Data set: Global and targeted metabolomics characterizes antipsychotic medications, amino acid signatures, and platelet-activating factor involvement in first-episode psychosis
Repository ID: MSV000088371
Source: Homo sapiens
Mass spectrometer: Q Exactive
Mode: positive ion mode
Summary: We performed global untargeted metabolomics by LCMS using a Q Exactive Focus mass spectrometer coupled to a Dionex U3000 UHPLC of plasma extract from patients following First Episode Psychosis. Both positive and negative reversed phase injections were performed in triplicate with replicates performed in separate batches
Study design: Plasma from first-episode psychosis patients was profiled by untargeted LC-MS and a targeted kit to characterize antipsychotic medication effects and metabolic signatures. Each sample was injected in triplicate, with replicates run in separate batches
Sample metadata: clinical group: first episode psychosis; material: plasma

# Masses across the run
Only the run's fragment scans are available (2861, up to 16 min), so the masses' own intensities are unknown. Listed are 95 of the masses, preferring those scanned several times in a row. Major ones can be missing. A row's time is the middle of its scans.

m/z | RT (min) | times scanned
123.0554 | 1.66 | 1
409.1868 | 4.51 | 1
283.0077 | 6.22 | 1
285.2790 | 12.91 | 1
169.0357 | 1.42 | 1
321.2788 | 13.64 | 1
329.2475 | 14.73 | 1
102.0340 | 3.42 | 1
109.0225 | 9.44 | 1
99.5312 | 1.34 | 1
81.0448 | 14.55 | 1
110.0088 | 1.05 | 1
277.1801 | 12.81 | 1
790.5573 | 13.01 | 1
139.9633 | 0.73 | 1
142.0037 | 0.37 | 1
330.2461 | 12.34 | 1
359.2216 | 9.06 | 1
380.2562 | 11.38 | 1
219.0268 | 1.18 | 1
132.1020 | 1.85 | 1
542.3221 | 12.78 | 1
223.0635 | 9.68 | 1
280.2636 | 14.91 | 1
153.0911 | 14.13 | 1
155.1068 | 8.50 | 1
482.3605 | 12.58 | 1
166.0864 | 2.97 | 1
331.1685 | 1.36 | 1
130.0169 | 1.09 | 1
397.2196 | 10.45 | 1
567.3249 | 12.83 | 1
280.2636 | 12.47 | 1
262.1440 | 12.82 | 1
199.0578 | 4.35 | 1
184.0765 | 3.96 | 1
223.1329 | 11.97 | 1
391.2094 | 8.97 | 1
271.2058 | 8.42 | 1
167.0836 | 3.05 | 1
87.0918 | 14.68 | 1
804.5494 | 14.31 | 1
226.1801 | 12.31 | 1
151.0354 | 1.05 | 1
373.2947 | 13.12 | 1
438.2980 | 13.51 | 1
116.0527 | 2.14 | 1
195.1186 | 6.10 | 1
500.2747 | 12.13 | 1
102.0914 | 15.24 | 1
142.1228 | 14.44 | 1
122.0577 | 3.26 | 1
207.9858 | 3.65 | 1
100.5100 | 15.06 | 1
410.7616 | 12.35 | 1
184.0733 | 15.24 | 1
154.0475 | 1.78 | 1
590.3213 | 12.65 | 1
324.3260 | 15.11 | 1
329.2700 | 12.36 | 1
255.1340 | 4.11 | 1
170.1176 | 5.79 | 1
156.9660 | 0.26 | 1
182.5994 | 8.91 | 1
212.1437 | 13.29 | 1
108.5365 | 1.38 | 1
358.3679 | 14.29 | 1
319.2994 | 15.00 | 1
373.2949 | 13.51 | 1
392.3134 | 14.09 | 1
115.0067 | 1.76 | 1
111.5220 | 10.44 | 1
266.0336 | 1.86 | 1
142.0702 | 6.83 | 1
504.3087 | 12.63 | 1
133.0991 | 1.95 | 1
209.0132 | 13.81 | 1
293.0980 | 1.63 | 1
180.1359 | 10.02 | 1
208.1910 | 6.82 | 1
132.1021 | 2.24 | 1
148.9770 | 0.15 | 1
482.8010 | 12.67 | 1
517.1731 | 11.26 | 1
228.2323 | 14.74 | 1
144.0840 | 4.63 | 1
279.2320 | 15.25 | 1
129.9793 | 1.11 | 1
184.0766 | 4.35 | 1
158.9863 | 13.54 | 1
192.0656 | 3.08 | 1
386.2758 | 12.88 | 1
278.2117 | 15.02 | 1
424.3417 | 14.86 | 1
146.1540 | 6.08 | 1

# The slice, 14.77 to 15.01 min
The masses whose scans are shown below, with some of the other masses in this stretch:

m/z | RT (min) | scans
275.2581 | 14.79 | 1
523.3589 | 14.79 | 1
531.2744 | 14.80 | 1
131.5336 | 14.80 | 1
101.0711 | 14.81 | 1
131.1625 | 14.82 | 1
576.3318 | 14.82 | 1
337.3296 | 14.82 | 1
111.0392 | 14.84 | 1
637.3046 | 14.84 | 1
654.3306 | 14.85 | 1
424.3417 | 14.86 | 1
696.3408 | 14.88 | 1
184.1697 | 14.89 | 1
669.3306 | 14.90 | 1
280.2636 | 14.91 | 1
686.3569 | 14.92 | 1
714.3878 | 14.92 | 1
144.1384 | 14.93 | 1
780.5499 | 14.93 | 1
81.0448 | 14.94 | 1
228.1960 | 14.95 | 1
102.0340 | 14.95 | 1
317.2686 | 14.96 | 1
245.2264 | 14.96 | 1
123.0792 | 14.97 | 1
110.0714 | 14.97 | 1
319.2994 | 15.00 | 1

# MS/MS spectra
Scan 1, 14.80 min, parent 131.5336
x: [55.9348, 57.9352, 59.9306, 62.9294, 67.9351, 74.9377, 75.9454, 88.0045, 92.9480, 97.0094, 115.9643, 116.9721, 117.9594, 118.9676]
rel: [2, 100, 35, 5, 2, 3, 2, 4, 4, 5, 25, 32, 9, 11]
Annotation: Reads as inorganic or metal-containing ion. (p = 0.80)

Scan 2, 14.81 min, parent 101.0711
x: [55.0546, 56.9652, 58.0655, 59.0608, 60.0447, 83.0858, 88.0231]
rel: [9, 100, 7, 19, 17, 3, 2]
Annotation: Precursor loses C2H2O to 59.0608. Ion formula C4H9N2O+; adduct and structure open. Some main peaks are unassigned, so the spectrum may be mixed.

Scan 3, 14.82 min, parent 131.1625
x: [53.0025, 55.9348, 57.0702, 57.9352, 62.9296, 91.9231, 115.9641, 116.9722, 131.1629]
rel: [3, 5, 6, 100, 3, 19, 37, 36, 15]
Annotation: Reads as inorganic or metal-containing ion. (p = 0.80)

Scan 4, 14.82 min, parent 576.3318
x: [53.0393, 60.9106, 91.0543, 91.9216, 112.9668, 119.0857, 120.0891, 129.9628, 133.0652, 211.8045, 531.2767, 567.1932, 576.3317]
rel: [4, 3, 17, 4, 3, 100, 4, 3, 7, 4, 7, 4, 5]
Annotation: By mass alone: 119.0857 C9H11+, 91.0543 C7H7+. Commonly read as 91.0543 (benzyl or tropylium), though other structures fit. Candidate ion formulas, none certain: C35H46NO6+, score 0.49. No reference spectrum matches.

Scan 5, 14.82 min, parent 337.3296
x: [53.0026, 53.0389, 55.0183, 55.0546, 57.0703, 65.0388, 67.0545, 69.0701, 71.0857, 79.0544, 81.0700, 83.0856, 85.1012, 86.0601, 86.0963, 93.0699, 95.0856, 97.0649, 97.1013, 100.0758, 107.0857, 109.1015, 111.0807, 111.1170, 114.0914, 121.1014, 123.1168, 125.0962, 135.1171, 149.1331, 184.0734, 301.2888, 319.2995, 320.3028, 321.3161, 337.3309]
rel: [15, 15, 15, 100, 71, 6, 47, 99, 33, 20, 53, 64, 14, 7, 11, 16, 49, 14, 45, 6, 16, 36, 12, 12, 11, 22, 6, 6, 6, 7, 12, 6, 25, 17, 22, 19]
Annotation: Precursor loses NH3 to 320.3028. By mass alone: 83.0856 C6H11+, 81.0700 C6H9+, 69.0701 C5H9+, 57.0703 C4H9+, 55.0546 C4H7+. No formula scored well. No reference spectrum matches.

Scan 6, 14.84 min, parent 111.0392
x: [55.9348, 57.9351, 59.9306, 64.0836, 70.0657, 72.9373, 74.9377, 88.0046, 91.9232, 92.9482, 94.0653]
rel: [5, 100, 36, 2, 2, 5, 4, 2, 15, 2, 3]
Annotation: Reads as inorganic or metal-containing ion. (p = 0.80)

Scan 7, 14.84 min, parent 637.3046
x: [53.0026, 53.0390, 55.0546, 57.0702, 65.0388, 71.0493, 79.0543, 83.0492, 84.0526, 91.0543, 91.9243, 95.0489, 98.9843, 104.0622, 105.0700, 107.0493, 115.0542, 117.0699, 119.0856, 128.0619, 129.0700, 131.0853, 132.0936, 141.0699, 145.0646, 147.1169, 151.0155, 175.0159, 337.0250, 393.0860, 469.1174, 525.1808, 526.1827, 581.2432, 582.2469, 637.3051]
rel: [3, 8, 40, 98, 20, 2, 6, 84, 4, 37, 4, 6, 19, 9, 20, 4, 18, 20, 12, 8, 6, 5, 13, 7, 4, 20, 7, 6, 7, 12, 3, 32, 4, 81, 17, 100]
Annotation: Precursor loses C4H8 to 581.2432. Fragment formulas: 581.2432 C29H43O8P2+, 83.0492 C5H7O+, 57.0702 C4H9+, 55.0546 C4H7+. [M+H]+ of C33H50O8P2; best candidate, uncertain: CC(C)(C)c1ccc(OP2(=O)OCC3(CO2)COP(=O)(Oc2ccc(C(C)(C)C)cc2C(C)(C)C)OC3)c(C(C)(C)C)c1. (p = 0.68).
Structure candidates for C33H50O8P2 [M+H]+, most likely first: 0.68 CC(C)(C)c1ccc(OP2(=O)OCC3(CO2)COP(=O)(Oc2ccc(C(C)(C)C)cc2C(C)(C)C)OC3)c(C(C)(C)C)c1 | 0.32 not listed

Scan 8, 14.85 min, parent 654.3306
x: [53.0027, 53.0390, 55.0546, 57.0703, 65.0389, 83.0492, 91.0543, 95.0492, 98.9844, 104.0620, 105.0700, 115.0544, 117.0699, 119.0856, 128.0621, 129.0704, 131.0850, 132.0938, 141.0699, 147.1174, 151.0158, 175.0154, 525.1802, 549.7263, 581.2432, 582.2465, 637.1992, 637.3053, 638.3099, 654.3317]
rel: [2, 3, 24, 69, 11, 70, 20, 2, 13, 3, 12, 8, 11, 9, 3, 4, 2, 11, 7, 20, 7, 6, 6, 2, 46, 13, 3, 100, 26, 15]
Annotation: Appears at about the same time as scan 7, and the two masses fit one molecule, C33H50O8P2, as [M+H]+ there and [M+NH4]+ here. Precursor loses NH3 to 637.3053. Assigned product ions: 637.3053 C33H51O8P2+, 581.2432 C29H43O8P2+, 83.0492 C5H7O+, 57.0703 C4H9+. [M+NH4]+ of C33H50O8P2; best candidate, uncertain: CC(C)(C)c1ccc(OP2(=O)OCC3(CO2)COP(=O)(Oc2ccc(C(C)(C)C)cc2C(C)(C)C)OC3)c(C(C)(C)C)c1. (p = 0.65).
Structure candidates for C33H50O8P2 [M+NH4]+, most likely first: 0.65 CC(C)(C)c1ccc(OP2(=O)OCC3(CO2)COP(=O)(Oc2ccc(C(C)(C)C)cc2C(C)(C)C)OC3)c(C(C)(C)C)c1 | 0.35 not listed

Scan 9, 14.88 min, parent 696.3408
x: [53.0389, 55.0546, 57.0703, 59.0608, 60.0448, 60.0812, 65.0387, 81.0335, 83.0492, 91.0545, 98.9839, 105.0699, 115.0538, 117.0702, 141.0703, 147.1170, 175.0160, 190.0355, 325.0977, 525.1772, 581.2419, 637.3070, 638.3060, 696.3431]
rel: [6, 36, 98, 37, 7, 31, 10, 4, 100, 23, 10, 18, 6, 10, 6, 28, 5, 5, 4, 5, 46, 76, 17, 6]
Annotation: By mass alone: 83.0492 C5H7O+, 60.0812 C3H10N+, 59.0608 C2H7N2+, 57.0703 C4H9+, 55.0546 C4H7+. No formula scored well. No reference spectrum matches.

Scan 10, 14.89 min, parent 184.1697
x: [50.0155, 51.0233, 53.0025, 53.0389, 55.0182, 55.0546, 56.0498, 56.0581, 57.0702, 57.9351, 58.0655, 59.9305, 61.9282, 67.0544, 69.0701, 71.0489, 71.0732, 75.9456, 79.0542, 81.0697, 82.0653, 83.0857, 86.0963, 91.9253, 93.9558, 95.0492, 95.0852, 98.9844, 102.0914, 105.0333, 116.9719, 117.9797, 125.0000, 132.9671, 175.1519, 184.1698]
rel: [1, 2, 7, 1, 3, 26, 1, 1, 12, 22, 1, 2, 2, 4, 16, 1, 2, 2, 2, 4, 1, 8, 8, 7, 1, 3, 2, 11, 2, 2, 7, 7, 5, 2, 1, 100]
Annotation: Fragment formulas: 69.0701 C5H9+, 57.0702 C4H9+, 55.0546 C4H7+. Best ion formula, uncertain: C11H22NO+. (p = 0.71)

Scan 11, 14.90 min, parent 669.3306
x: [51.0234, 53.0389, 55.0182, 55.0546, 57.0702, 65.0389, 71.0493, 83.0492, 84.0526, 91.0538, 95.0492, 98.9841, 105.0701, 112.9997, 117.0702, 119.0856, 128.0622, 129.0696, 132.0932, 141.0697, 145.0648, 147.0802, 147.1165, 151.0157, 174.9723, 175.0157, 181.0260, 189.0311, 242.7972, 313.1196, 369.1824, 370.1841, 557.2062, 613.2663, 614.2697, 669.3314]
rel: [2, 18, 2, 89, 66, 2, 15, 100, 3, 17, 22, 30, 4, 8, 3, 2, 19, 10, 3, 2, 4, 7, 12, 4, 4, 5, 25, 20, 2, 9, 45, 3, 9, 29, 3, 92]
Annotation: Peaks explained: 369.1824 C19H30O5P+, 83.0492 C5H7O+, 57.0702 C4H9+, 55.0546 C4H7+. Best ion formula, uncertain: C34H55O9P2+. (p = 0.65).
Structure candidates for C34H54O9P2 [M+H]+, most likely first: 0.17 COP(=O)(OCC1(CO)COP(=O)(Oc2ccc(C(C)(C)C)cc2C(C)(C)C)OC1)Oc1ccc(C(C)(C)C)cc1C(C)(C)C (in silico) | 0.83 not listed

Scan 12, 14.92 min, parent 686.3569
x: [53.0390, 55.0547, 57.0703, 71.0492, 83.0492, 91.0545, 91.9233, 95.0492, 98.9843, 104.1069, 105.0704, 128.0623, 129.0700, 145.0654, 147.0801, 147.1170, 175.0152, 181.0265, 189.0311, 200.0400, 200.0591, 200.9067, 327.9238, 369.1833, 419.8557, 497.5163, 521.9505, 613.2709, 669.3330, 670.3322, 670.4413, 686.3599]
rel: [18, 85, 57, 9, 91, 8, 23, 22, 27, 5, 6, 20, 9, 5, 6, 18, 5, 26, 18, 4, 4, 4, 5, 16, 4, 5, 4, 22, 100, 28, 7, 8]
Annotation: Best ion formula, uncertain: C34H58NO9P2+. This ion alone may not settle the call. (p = 0.66)

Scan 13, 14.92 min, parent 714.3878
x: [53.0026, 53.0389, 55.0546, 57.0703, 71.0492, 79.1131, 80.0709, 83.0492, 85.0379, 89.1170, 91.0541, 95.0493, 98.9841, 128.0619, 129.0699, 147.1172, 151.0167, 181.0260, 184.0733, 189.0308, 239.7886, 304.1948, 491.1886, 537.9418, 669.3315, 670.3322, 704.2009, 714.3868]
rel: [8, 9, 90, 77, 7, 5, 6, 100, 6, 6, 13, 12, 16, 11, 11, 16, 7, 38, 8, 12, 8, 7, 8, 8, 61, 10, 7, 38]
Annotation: Precursor loses C2H7N to 669.3315. By mass alone: 147.1172 C11H15+, 91.0541 C7H7+, 83.0492 C5H7O+, 57.0703 C4H9+, 55.0546 C4H7+. No formula scored well. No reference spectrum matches.

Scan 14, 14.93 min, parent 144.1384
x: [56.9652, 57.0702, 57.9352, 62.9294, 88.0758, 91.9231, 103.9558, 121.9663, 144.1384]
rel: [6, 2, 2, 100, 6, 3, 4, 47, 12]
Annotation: Best ion formula, uncertain: C8H18NO+. The call may need more than this one scan. Some main peaks are unassigned, so the spectrum may be mixed.

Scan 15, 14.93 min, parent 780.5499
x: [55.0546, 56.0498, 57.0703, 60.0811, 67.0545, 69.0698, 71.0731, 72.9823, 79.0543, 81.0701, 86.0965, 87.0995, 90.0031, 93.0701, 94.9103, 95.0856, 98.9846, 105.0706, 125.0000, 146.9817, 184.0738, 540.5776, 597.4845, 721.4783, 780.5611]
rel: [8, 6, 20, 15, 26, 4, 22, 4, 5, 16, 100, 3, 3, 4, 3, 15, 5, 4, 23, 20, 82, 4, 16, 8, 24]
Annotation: Tentatively the lipid PC 36:5 (C44H78NO8P, [M+H]+). (p = 0.68)

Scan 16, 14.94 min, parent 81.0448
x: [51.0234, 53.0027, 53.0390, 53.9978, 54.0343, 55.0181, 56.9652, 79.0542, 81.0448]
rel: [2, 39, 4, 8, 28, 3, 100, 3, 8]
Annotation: Precursor loses HCN to 54.0343. Best ion formula, uncertain: C4H5N2+. Some main peaks are unassigned, so the spectrum may be mixed.

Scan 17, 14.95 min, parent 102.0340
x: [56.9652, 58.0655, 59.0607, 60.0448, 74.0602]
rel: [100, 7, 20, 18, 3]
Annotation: No formula scored well. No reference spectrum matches.

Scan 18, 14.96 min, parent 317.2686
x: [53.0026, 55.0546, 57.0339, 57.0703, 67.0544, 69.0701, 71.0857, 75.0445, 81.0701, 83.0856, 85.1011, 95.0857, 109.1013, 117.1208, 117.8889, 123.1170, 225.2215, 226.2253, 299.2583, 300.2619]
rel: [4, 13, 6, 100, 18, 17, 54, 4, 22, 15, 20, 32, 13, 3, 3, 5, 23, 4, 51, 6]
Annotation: Precursor loses H2O to 299.2583. Assigned ions: 299.2583 C18H35O3+, 225.2215 C15H29O+, 95.0857 C7H11+, 81.0701 C6H9+, 71.0857 C5H11+, 57.0703 C4H9+. Tentatively the lipid MG 15:0 (C18H36O4, [M+H]+). (p = 0.68)

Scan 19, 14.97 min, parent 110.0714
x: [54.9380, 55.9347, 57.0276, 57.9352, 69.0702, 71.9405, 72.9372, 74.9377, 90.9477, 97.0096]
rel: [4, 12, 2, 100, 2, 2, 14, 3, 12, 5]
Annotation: Reads as inorganic or metal-containing ion. (p = 0.80)

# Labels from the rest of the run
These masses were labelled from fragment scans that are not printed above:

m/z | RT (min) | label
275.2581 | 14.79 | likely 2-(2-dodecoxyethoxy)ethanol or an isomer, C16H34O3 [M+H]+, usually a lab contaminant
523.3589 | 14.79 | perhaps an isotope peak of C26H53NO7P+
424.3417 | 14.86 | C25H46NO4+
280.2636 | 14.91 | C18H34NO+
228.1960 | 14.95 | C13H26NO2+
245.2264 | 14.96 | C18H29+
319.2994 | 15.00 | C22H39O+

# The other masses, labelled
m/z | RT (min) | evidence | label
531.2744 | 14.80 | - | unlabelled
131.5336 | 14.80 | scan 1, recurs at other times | probably an inorganic or metal-containing ion (perhaps background, or a peak's tail)
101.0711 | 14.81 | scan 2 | probably C4H9N2O+ (the spectrum may be mixed)
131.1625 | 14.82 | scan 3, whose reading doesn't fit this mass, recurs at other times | unlabelled (perhaps background, or a peak's tail)
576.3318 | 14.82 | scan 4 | unlabelled
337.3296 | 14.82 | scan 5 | unlabelled
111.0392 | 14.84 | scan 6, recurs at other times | probably an inorganic or metal-containing ion (perhaps background, or a peak's tail)
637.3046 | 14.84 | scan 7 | tentatively CC(C)(C)c1ccc(OP2(=O)OCC3(CO2)COP(=O)(Oc2ccc(C(C)(C)C)cc2C(C)(C)C)OC3)c(C(C)(C)C)c1, C33H50O8P2 [M+H]+, usually a lab contaminant
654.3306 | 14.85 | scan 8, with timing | probably [M+NH4]+ of the molecule that gives 637.3046 (C33H50O8P2), usually a lab contaminant
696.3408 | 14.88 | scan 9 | unlabelled
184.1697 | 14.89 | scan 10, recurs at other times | tentatively C11H22NO+ (perhaps background, or a peak's tail)
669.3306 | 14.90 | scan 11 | tentatively C34H55O9P2+
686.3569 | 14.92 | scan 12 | tentatively C34H58NO9P2+
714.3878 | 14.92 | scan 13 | unlabelled
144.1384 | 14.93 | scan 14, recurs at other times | tentatively C8H18NO+ (the spectrum may be mixed) (perhaps background, or a peak's tail)
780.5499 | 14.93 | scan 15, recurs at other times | tentatively PC 36:5, C44H78NO8P [M+H]+ (perhaps background, or a peak's tail)
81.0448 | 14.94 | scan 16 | tentatively C4H5N2+ (the spectrum may be mixed)
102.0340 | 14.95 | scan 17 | unlabelled
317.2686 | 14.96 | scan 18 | tentatively MG 15:0, C18H36O4 [M+H]+
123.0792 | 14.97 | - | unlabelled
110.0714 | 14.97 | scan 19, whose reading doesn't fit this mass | unlabelled

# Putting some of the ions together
- At 14.84 min, 2 masses probably come from one molecule, tentatively CC(C)(C)c1ccc(OP2(=O)OCC3(CO2)COP(=O)(Oc2ccc(C(C)(C)C)cc2C(C)(C)C)OC3)c(C(C)(C)C)c1 (C33H50O8P2), usually a lab contaminant: 637.3046 [M+H]+ and 654.3306 [M+NH4]+.